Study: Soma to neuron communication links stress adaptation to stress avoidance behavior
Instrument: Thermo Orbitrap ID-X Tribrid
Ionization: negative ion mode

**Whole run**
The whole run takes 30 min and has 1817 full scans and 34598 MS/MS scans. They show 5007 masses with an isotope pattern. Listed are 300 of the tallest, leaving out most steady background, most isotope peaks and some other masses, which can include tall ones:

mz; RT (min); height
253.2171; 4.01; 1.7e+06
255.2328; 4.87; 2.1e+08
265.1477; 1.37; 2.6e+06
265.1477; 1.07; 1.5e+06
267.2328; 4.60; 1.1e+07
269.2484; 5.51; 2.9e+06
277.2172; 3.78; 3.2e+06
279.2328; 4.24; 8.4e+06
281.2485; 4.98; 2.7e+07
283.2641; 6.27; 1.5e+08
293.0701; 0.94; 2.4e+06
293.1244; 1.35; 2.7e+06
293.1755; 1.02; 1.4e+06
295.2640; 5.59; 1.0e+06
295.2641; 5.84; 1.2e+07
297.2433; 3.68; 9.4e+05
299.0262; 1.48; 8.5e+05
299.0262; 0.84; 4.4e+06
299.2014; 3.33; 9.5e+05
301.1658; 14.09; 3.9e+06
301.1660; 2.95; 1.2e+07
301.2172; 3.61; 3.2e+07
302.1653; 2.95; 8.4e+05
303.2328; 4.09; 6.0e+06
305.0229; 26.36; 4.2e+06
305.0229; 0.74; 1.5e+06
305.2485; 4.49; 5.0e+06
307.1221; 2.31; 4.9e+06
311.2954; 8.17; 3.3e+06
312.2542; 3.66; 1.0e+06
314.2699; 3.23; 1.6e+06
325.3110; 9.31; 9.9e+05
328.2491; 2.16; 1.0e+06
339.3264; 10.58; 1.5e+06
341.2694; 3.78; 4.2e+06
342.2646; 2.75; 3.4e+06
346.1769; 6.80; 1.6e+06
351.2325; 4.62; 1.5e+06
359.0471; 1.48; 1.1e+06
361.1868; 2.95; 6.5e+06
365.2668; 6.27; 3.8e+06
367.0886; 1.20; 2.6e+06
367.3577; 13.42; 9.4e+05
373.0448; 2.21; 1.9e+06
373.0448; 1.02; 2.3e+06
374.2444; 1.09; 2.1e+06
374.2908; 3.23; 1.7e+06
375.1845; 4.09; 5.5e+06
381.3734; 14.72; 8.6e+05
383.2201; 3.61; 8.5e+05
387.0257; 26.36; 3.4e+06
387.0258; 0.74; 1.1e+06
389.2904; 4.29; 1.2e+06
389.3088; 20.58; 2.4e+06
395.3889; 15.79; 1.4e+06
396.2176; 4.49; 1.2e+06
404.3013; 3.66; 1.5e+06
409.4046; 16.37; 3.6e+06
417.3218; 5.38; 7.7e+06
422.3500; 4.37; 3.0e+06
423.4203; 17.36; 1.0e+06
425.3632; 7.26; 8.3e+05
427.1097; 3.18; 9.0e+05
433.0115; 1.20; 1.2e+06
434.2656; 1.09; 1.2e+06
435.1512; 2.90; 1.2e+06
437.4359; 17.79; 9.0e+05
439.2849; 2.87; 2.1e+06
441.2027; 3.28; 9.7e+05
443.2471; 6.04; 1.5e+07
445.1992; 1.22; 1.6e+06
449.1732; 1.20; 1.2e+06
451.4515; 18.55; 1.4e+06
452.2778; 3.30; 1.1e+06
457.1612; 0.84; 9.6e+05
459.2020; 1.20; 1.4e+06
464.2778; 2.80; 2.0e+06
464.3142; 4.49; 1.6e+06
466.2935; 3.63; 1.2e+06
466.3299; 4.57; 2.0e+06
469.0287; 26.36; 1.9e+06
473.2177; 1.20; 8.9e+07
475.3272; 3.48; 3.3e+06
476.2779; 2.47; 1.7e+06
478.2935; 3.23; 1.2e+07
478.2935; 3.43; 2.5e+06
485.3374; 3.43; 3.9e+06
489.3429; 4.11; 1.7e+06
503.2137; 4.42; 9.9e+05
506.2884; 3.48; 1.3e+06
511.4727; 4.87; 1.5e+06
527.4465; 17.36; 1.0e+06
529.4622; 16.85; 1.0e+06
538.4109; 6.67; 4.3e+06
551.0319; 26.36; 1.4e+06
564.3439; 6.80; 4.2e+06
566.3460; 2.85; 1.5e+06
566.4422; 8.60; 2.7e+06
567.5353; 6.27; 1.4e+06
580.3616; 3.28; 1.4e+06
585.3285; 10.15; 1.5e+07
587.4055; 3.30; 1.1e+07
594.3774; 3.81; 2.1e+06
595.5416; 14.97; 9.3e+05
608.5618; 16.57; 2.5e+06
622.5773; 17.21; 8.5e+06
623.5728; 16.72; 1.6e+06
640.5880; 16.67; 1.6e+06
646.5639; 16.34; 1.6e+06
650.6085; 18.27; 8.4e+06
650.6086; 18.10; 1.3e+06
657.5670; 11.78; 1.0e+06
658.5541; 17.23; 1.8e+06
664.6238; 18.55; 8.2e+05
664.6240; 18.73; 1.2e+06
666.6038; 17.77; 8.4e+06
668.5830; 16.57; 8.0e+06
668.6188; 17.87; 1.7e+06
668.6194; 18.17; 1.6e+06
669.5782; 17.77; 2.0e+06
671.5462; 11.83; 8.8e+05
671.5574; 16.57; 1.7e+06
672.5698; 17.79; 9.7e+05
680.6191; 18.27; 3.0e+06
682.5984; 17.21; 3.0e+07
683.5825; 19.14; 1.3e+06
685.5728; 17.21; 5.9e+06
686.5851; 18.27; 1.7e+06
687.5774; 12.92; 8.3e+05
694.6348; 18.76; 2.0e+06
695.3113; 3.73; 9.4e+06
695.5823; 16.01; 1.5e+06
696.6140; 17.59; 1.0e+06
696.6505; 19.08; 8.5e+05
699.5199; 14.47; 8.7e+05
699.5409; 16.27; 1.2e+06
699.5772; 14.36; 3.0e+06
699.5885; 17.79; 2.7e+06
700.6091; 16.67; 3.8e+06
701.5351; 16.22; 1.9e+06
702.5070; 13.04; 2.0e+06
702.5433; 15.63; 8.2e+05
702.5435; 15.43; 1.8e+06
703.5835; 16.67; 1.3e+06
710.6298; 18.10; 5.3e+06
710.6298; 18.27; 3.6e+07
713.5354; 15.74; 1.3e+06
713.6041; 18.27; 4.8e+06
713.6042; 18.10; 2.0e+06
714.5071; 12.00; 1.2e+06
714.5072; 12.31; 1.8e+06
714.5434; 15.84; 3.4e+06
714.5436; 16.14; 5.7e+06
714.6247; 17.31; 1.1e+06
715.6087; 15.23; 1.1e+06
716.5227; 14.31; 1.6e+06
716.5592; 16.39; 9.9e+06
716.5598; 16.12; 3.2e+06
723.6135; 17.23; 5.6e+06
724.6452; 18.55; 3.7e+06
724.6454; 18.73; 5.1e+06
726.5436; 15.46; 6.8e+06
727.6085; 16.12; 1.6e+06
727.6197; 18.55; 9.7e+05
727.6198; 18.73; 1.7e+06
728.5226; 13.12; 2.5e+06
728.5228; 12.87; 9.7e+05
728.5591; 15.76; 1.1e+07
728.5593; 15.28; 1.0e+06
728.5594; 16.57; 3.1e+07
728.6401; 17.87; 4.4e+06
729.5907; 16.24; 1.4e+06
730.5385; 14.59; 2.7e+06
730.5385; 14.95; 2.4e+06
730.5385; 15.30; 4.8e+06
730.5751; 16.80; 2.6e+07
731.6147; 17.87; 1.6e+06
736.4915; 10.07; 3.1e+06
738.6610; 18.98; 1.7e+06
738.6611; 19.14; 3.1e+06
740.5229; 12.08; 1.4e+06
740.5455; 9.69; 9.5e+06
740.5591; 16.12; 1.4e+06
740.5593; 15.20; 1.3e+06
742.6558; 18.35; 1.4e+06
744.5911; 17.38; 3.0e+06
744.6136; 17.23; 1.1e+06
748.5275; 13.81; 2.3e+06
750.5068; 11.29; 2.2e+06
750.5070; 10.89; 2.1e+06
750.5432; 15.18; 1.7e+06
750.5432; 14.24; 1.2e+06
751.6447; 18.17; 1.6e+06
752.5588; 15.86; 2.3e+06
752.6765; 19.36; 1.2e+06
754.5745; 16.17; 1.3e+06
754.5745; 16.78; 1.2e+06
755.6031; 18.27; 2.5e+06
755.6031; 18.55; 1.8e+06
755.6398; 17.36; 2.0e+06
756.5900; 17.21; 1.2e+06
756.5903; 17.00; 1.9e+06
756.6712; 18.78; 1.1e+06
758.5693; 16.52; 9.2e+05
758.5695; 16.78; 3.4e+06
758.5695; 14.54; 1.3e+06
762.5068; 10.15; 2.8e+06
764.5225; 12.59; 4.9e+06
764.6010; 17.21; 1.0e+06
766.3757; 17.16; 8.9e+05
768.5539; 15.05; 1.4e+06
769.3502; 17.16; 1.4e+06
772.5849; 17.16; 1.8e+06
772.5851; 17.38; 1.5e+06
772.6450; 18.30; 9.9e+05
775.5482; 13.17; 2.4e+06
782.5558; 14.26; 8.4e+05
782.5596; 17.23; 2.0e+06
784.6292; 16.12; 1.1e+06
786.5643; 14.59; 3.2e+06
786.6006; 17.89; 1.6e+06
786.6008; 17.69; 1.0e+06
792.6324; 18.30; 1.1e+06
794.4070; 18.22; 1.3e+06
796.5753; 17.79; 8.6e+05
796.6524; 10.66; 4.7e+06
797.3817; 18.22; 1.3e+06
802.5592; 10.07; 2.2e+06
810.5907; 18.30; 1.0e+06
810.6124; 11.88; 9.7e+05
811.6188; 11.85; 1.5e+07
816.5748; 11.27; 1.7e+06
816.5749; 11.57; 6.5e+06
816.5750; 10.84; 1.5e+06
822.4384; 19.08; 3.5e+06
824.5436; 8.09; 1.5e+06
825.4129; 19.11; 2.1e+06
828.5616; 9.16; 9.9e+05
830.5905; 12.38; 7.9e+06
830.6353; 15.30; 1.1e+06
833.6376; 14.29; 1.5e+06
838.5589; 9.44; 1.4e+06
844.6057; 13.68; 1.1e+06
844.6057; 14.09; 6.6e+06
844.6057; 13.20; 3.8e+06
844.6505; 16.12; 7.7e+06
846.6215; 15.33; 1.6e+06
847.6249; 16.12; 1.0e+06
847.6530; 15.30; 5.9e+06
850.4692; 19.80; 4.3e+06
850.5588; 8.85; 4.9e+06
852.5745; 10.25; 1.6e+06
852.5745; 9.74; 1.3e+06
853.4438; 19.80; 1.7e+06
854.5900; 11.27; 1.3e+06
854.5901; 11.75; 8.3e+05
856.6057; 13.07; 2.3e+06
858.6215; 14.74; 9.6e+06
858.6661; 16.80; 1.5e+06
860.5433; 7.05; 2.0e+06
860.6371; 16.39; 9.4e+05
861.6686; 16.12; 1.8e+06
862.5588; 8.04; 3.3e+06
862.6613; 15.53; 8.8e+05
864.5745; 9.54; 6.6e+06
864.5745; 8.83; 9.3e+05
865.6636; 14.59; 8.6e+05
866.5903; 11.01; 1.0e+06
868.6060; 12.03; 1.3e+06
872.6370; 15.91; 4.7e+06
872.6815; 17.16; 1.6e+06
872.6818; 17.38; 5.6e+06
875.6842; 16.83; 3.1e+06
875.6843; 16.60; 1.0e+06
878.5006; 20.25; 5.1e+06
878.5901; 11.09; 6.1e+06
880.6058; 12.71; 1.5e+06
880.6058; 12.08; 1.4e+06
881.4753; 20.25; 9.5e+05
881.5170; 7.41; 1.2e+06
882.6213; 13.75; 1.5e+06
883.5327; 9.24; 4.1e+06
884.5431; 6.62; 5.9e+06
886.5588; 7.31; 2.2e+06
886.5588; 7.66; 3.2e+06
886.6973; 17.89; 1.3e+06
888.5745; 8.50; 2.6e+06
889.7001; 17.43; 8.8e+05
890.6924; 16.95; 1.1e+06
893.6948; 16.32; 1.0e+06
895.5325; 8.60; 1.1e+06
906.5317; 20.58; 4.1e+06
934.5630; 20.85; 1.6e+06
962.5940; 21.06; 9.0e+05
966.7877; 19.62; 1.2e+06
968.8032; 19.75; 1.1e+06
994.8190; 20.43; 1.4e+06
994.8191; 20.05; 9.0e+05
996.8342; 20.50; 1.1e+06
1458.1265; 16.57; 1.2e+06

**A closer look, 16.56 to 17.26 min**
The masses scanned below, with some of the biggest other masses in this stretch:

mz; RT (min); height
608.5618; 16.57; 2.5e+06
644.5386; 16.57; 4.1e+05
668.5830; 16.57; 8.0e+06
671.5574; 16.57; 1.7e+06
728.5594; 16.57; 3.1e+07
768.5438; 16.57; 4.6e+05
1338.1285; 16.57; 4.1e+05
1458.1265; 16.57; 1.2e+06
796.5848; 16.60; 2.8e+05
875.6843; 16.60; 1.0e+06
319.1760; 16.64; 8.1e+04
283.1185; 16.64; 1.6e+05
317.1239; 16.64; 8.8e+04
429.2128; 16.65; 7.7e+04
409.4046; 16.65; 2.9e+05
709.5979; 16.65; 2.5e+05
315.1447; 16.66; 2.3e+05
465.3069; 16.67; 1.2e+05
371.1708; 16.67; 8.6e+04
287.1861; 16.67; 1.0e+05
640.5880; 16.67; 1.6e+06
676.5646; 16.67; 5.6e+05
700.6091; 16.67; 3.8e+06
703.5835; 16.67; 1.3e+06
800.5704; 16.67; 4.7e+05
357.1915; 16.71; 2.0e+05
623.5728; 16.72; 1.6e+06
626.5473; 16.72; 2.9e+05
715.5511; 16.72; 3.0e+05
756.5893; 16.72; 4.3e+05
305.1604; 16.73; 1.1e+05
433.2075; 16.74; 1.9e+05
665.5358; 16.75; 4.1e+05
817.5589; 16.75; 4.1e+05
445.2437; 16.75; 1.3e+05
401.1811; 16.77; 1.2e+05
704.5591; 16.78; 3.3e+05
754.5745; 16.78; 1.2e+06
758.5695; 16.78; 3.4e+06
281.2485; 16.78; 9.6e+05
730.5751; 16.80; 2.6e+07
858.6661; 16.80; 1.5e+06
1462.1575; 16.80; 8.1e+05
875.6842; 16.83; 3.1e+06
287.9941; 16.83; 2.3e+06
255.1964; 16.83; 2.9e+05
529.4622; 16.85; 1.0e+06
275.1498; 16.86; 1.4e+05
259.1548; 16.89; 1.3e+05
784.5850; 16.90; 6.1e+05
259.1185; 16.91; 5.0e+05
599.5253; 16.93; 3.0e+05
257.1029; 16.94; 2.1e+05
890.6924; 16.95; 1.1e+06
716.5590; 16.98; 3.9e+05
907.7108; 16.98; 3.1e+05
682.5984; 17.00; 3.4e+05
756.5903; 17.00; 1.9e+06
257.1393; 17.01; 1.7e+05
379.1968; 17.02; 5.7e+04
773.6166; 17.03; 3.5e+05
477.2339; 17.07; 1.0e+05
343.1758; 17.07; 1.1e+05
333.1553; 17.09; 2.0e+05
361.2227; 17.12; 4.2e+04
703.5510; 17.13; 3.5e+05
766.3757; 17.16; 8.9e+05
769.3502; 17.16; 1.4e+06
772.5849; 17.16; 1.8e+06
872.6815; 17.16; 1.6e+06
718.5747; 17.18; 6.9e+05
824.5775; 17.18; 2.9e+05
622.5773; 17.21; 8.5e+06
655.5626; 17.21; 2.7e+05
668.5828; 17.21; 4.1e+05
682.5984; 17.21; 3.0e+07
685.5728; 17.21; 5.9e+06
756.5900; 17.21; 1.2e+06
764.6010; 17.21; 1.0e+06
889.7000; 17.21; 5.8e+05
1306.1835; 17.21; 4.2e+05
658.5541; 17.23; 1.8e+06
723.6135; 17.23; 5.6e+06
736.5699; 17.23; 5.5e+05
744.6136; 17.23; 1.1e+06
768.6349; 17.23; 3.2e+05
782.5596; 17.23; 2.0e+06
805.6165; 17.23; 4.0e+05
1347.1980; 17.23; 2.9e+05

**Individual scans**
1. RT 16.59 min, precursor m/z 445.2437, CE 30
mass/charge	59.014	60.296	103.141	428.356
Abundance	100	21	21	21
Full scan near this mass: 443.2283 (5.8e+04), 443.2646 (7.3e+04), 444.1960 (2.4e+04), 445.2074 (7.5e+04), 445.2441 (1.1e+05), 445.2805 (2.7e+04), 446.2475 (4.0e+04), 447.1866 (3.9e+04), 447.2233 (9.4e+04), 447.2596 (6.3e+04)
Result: Ion formula probably C22H37O9-. This scan alone may not settle the call.

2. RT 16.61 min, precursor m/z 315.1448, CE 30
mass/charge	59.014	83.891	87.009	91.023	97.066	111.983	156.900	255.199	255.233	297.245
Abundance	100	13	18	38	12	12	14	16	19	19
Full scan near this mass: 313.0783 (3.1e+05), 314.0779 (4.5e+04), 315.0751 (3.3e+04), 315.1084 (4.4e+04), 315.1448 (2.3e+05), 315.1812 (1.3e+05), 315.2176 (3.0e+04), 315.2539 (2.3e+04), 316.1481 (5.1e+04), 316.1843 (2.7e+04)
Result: Ion formula probably C15H23O7-. This scan alone may not settle the call. The spectrum may be mixed.

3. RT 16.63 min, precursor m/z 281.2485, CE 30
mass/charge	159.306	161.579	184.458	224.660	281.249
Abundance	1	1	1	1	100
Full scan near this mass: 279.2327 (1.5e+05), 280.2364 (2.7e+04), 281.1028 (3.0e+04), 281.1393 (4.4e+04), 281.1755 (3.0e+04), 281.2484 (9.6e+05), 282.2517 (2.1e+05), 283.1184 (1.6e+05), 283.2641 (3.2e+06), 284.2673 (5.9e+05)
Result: Ion formula probably C18H33O2-. This scan alone may not settle the call.

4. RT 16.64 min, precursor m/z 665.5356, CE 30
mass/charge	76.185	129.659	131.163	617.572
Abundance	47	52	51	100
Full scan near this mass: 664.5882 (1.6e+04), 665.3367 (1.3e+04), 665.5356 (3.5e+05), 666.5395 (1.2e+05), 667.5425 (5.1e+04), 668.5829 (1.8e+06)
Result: Reads as inorganic or metal-containing ion. This scan alone may not settle the call.

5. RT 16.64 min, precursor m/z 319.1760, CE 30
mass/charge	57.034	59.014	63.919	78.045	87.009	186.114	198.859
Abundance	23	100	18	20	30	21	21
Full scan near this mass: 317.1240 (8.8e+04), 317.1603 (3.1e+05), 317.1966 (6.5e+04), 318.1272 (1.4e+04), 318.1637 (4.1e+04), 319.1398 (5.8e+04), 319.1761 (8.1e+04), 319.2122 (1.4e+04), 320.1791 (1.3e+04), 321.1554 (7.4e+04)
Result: Ion formula probably C15H27O7-. This ion alone may not settle the call.

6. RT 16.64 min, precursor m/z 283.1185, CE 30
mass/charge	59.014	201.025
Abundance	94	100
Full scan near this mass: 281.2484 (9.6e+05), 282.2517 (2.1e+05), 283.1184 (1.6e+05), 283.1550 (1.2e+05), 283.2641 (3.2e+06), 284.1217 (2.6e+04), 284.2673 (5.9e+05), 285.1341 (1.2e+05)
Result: Ion formula probably C14H19O6-. This scan alone may not settle the call. The spectrum may be mixed.

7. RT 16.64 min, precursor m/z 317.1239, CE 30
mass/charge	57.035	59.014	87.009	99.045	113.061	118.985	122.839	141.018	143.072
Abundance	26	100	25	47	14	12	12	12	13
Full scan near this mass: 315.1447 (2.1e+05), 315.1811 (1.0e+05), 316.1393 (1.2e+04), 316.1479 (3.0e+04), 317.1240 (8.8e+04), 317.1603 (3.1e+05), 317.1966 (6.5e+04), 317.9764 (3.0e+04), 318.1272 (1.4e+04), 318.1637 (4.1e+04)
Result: Fragments: 99.045 C5H7O2-, 59.014 C2H3O2-. Ion formula probably C14H21O8-. The spectrum may be mixed.

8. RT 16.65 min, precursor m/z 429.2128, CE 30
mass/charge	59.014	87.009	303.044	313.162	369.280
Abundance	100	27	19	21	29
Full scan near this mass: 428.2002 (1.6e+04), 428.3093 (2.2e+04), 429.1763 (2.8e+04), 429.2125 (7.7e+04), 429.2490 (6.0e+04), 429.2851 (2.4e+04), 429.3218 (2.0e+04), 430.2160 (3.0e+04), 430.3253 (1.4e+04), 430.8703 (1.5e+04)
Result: Ion formula probably C21H33O9-. This scan alone may not settle the call. The spectrum may be mixed.

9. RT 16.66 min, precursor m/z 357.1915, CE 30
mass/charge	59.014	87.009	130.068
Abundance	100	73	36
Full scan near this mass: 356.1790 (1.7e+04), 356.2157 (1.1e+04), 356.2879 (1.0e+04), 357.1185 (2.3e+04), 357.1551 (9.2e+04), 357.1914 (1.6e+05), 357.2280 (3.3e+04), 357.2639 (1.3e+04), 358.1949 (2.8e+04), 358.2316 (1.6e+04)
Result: Fragments: 87.009 C3H3O3-, 59.014 C2H3O2-. The ion is C18H29O7-. The spectrum may be mixed.

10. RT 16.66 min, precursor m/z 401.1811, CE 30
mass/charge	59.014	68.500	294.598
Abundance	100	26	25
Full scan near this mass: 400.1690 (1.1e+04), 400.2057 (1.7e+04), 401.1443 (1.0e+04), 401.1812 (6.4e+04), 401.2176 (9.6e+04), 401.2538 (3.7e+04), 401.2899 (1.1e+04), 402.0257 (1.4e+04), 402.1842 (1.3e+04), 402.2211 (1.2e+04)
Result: The ion is C19H29O9-. This scan alone may not settle the call. The spectrum may be mixed.

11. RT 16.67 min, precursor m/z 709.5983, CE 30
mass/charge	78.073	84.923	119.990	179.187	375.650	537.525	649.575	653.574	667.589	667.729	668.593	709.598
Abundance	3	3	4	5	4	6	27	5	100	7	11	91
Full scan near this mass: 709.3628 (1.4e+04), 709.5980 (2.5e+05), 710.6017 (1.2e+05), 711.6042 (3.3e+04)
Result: The ion is C43H81O7-.

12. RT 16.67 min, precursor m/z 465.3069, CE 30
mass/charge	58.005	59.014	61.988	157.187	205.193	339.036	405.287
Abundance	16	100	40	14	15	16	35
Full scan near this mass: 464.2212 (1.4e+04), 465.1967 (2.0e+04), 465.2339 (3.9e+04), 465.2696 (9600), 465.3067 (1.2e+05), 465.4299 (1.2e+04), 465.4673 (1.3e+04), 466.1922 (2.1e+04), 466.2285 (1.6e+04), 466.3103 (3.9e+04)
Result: Mass differences fit C2H4O2 to 405.287. Formula: undetermined. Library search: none.

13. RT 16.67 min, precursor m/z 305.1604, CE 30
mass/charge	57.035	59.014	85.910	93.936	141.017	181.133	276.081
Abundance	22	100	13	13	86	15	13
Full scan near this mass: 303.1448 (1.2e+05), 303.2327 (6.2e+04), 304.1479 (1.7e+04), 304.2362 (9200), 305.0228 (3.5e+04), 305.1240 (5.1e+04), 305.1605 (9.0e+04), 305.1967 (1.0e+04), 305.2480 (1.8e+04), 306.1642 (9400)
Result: Ion formula probably C14H25O7-. This scan alone may not settle the call. The spectrum may be mixed.

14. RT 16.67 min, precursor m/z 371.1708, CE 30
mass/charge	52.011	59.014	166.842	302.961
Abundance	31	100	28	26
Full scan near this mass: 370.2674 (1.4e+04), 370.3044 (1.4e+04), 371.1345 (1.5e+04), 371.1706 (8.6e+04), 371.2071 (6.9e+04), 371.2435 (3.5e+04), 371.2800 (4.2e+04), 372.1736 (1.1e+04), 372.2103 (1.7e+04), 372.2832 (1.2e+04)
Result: The ion is C18H27O8-. This scan alone may not settle the call. The spectrum may be mixed.

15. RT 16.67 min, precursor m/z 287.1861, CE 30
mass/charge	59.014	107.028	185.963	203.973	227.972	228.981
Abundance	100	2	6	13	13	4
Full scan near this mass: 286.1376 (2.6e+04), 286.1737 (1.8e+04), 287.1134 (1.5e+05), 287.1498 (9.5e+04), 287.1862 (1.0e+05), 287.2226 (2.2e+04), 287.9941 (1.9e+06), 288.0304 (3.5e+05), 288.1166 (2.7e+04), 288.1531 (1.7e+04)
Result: Ion formula probably C15H27O5-. This ion alone may not settle the call. The spectrum may be mixed.

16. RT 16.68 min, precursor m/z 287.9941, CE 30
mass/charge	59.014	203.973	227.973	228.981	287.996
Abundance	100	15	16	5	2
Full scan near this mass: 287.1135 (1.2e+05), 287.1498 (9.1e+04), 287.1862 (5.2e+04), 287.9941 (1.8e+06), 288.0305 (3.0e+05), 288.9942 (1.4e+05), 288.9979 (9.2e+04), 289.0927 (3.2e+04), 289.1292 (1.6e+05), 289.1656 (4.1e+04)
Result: Mass differences fit C2H4O2 to 227.973. Formula candidates: C8H8N3O5P2-, score 0.50. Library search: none.

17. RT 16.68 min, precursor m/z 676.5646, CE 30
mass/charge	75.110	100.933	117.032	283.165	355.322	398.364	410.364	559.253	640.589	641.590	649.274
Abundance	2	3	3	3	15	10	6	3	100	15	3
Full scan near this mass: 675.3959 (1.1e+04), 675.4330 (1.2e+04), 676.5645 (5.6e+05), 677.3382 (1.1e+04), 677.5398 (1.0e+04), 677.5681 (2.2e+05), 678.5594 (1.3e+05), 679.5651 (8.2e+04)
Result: Assigned ions: 640.589 C39H78NO5-, 398.364 C24H48NO3-, 355.322 C22H43O3-. [M+Cl]- of Cer 39:0;O4, C39H79NO5.

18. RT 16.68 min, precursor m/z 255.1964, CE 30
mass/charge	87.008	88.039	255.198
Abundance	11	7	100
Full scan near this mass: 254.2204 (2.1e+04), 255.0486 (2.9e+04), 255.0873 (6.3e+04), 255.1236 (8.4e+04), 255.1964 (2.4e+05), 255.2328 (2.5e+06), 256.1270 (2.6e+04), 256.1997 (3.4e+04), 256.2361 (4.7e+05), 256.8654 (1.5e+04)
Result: The ion is C15H27O3-. This scan alone may not settle the call. The spectrum may be mixed.

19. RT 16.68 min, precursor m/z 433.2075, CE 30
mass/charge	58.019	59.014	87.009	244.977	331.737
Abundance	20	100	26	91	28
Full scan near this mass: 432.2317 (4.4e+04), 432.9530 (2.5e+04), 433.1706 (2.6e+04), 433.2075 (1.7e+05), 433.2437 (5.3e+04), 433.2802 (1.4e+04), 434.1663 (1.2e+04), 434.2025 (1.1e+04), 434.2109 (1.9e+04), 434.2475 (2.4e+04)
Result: Ion formula probably C20H33O10-. This scan alone may not settle the call. Much of the strong signal is not assigned to this ion.

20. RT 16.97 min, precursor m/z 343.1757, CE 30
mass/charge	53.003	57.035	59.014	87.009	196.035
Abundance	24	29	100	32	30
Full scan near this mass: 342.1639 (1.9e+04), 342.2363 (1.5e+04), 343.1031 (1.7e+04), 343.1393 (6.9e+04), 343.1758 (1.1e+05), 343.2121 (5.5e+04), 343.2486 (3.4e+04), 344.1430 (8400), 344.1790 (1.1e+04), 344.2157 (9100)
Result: Assigned product ions: 87.009 C3H3O3-, 59.014 C2H3O2-, 57.035 C3H5O-, 53.003 C3HO-. The ion is C17H27O7-.

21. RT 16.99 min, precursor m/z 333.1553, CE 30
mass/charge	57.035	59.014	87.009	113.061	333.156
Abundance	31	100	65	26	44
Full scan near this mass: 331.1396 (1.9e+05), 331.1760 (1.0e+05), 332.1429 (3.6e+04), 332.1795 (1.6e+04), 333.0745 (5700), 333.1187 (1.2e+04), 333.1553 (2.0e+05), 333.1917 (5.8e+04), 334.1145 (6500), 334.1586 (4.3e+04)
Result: Fragments: 113.061 C6H9O2-, 87.009 C3H3O3-, 59.014 C2H3O2-, 57.035 C3H5O-. The ion is C15H25O8-.

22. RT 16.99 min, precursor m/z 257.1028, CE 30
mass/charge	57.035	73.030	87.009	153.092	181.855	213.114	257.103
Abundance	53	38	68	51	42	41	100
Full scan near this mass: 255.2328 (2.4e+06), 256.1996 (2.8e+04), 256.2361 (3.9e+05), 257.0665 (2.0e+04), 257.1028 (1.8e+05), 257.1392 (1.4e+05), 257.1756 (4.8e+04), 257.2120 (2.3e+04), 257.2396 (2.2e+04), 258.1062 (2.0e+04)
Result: Assigned product ions: 153.092 C9H13O2-, 87.009 C3H3O3-, 73.030 C3H5O2-, 57.035 C3H5O-. The ion is C12H17O6-.

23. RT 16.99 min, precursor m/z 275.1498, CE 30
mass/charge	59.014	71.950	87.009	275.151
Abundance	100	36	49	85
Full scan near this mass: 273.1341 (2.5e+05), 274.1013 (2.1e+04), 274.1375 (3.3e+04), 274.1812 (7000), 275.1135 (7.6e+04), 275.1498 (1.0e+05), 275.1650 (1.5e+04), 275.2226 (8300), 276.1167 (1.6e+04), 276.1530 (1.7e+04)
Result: Assigned product ions: 87.009 C3H3O3-, 59.014 C2H3O2-. The ion is C13H23O6-.

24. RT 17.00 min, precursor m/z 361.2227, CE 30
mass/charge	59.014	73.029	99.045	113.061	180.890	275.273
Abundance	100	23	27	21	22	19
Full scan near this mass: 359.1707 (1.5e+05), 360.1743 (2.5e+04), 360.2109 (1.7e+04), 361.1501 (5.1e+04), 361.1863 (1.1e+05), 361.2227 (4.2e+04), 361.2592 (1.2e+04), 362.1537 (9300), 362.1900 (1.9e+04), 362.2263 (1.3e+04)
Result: Fragment formulas: 99.045 C5H7O2-, 73.029 C3H5O2-, 59.014 C2H3O2-. The ion is C18H33O7-.

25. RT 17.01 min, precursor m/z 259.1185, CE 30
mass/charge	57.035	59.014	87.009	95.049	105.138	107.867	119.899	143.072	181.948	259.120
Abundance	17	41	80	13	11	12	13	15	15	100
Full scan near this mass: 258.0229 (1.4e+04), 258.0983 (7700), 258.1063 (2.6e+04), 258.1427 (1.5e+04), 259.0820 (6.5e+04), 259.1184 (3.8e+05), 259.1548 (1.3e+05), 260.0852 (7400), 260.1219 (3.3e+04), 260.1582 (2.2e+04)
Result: Peaks explained: 87.009 C3H3O3-, 59.014 C2H3O2-, 57.035 C3H5O-. The ion is C12H19O6-.

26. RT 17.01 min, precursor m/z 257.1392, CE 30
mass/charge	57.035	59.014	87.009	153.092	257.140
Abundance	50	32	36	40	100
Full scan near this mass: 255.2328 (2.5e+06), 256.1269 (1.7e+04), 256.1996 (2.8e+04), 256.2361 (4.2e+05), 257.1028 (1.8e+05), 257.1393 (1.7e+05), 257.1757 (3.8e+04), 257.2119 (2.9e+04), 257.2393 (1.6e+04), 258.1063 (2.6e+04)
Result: Assigned ions: 153.092 C9H13O2-, 87.009 C3H3O3-, 59.014 C2H3O2-, 57.035 C3H5O-. The ion is C13H21O5-.

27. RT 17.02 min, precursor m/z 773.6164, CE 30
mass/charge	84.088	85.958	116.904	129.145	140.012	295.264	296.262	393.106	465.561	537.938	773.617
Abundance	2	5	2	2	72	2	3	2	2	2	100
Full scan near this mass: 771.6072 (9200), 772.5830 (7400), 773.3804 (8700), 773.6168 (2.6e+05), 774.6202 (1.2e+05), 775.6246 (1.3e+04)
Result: C43H86N2O7P-; most likely C43H87N2O7P as [M-H]-. No structure assigned. Class: Organic phosphoric acids and derivatives.

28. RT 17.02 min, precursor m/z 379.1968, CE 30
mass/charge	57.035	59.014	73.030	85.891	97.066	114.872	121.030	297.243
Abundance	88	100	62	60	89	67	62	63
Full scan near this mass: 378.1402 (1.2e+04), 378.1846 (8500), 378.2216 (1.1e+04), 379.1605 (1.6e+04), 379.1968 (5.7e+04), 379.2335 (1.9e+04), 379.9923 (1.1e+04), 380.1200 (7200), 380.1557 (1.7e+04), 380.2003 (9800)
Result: Assigned ions: 97.066 C6H9O-, 59.014 C2H3O2-. Ion formula probably C17H31O9-.

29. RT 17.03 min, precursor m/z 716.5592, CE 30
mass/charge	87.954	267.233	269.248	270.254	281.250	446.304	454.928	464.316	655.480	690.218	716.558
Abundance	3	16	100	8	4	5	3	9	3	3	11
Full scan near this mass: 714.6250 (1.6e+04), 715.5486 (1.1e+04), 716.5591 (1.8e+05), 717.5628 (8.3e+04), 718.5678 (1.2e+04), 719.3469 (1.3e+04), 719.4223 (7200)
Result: Assigned product ions: 446.304 C23H45NO5P-, 269.248 C17H33O2-, 267.233 C17H31O2-. C40H79NO7P-; most likely C40H80NO7P as [M-H]-. No structure assigned. Class: Glycerophospholipids.

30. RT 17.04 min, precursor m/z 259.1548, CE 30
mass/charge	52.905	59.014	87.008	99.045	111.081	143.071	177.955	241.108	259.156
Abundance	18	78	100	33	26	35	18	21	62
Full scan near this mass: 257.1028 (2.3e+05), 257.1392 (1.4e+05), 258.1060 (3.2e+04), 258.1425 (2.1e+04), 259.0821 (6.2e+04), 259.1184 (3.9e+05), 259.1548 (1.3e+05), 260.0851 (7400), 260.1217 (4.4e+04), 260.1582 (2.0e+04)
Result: Assigned ions: 143.071 C7H11O3-, 111.081 C7H11O-, 99.045 C5H7O2-, 87.008 C3H3O3-, 59.014 C2H3O2-. The ion is C13H23O5-.

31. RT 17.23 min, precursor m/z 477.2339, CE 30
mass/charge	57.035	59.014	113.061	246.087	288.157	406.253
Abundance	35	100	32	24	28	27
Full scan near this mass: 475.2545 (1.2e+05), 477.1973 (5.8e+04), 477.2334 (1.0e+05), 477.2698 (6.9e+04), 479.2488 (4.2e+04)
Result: Ion formula probably C22H37O11-. This scan alone may not settle the call. The spectrum may be mixed.

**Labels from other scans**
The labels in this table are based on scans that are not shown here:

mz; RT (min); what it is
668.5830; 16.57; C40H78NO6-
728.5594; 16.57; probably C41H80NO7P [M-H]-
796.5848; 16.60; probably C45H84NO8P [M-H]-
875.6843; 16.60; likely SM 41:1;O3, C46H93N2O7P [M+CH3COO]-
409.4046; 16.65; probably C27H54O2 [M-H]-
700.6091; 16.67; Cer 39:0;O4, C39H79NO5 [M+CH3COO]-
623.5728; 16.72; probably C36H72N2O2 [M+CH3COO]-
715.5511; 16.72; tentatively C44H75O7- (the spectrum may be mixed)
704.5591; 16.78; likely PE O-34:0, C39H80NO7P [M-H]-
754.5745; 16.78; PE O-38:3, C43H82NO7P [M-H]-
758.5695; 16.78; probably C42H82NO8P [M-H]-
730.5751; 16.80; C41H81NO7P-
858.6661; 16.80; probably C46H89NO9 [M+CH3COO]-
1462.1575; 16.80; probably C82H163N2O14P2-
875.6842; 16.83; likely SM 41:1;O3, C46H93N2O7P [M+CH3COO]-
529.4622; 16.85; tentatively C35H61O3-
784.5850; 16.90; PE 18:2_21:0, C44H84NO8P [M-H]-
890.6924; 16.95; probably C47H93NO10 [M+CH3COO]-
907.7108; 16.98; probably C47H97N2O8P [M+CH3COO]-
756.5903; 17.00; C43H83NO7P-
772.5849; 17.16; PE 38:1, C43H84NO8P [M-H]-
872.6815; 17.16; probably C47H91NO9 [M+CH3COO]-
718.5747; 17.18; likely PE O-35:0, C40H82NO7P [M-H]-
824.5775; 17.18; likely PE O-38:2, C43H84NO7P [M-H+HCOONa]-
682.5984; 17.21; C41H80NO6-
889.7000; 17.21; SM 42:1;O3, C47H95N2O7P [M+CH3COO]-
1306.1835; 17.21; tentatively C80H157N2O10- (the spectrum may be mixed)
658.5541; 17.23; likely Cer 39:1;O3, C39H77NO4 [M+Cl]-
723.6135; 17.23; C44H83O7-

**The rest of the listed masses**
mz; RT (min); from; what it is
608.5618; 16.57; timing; probably [M-H]- of the molecule that gives 668.5830 (C38H75NO4)
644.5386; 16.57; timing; probably [M+Cl]- of the molecule that gives 668.5830 (C38H75NO4)
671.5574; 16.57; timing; probably [M+NO3]- of the molecule that gives 668.5830 (C38H75NO4)
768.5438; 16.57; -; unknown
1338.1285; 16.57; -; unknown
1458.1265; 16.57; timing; probably [2M-H]- of the molecule that gives 728.5594 (C41H80NO7P)
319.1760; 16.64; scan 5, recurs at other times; tentatively C15H27O7- (perhaps background, or a peak's tail)
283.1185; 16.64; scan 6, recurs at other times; tentatively C14H19O6- (the spectrum may be mixed) (perhaps background, or a peak's tail)
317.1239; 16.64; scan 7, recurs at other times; tentatively C14H21O8- (the spectrum may be mixed) (perhaps background, or a peak's tail)
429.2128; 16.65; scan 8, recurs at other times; tentatively C21H33O9- (the spectrum may be mixed) (perhaps background, or a peak's tail)
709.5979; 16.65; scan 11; C43H81O7-
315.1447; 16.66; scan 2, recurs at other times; tentatively C15H23O7- (the spectrum may be mixed) (perhaps background, or a peak's tail)
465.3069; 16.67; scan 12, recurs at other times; unknown (perhaps background, or a peak's tail)
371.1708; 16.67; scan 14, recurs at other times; probably C18H27O8- (the spectrum may be mixed) (perhaps background, or a peak's tail)
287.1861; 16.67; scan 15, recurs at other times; tentatively C15H27O5- (the spectrum may be mixed) (perhaps background, or a peak's tail)
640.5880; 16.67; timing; probably [M-H]- of the molecule that gives 676.5646 (Cer 39:0;O4)
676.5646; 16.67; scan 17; Cer 39:0;O4, C39H79NO5 [M+Cl]-
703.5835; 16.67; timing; probably [M+NO3]- of the molecule that gives 676.5646 (Cer 39:0;O4)
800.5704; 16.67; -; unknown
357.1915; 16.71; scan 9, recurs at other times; C18H29O7- (the spectrum may be mixed) (perhaps background, or a peak's tail)
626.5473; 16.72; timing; probably [M+NO3]- of the molecule that gives 623.5728 (C36H72N2O2)
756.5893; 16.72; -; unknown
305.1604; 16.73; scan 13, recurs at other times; tentatively C14H25O7- (the spectrum may be mixed) (perhaps background, or a peak's tail)
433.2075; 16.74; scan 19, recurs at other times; tentatively C20H33O10- (the spectrum may be mixed) (perhaps background, or a peak's tail)
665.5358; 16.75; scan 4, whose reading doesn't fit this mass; unknown
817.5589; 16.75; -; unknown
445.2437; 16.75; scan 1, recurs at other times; tentatively C22H37O9- (perhaps background, or a peak's tail)
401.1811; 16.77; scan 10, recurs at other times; probably C19H29O9- (the spectrum may be mixed) (perhaps background, or a peak's tail)
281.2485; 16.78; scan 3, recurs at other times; tentatively C18H33O2- (perhaps background, or a peak's tail)
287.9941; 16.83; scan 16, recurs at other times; unknown (perhaps background, or a peak's tail)
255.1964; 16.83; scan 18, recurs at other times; probably C15H27O3- (the spectrum may be mixed) (perhaps background, or a peak's tail)
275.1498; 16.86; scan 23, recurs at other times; C13H23O6- (perhaps background, or a peak's tail)
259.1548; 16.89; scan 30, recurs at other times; C13H23O5- (perhaps background, or a peak's tail)
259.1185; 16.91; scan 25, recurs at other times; C12H19O6- (perhaps background, or a peak's tail)
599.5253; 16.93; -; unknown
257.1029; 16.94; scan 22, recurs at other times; C12H17O6- (perhaps background, or a peak's tail)
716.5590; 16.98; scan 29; probably C40H80NO7P [M-H]-
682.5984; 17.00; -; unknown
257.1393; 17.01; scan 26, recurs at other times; C13H21O5- (perhaps background, or a peak's tail)
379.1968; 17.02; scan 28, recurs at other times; tentatively C17H31O9- (perhaps background, or a peak's tail)
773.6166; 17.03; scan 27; probably C43H87N2O7P [M-H]-
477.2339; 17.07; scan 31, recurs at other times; tentatively C22H37O11- (the spectrum may be mixed) (perhaps background, or a peak's tail)
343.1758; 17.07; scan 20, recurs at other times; C17H27O7- (perhaps background, or a peak's tail)
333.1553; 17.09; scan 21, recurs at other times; C15H25O8- (perhaps background, or a peak's tail)
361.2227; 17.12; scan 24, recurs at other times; C18H33O7- (perhaps background, or a peak's tail)
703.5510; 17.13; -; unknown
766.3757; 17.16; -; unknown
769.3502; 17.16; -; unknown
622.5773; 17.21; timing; probably [M-H]- of the molecule that gives 658.5541 (likely Cer 39:1;O3)
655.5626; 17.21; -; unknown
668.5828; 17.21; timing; probably [M+HCOO]- of the molecule that gives 658.5541 (likely Cer 39:1;O3)
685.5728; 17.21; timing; probably [M+NO3]- of the molecule that gives 658.5541 (likely Cer 39:1;O3)
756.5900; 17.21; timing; probably [M-H]- of the molecule that gives 824.5775 (likely PE O-38:2)
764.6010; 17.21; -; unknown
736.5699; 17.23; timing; probably [M+CF3COO]- of the molecule that gives 658.5541 (likely Cer 39:1;O3)
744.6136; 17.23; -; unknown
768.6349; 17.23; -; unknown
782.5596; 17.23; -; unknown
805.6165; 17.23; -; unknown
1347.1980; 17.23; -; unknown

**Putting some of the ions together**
- At 16.57 min, 2 masses probably come from one molecule, C41H80NO7P: 728.5594 [M-H]- and 1458.1265 [2M-H]-.
- At 16.57 min, 4 masses probably come from one molecule, C38H75NO4: 668.5830 [M+CH3COO]-, 608.5618 [M-H]-, 644.5386 [M+Cl]- and 671.5574 [M+NO3]-.
- At 16.67 min, 3 masses probably come from one molecule, Cer 39:0;O4 (C39H79NO5): 676.5646 [M+Cl]-, 640.5880 [M-H]- and 703.5835 [M+NO3]-.
- At 16.72 min, 2 masses probably come from one molecule, C36H72N2O2: 623.5728 [M+CH3COO]- and 626.5473 [M+NO3]-.
- At 17.18 min, 2 masses probably come from one molecule, likely PE O-38:2 (C43H84NO7P): 824.5775 [M-H+HCOONa]- and 756.5900 [M-H]-.
- At 17.23 min, 5 masses probably come from one molecule, likely Cer 39:1;O3 (C39H77NO4): 658.5541 [M+Cl]-, 622.5773 [M-H]-, 668.5828 [M+HCOO]-, 685.5728 [M+NO3]- and 736.5699 [M+CF3COO]-.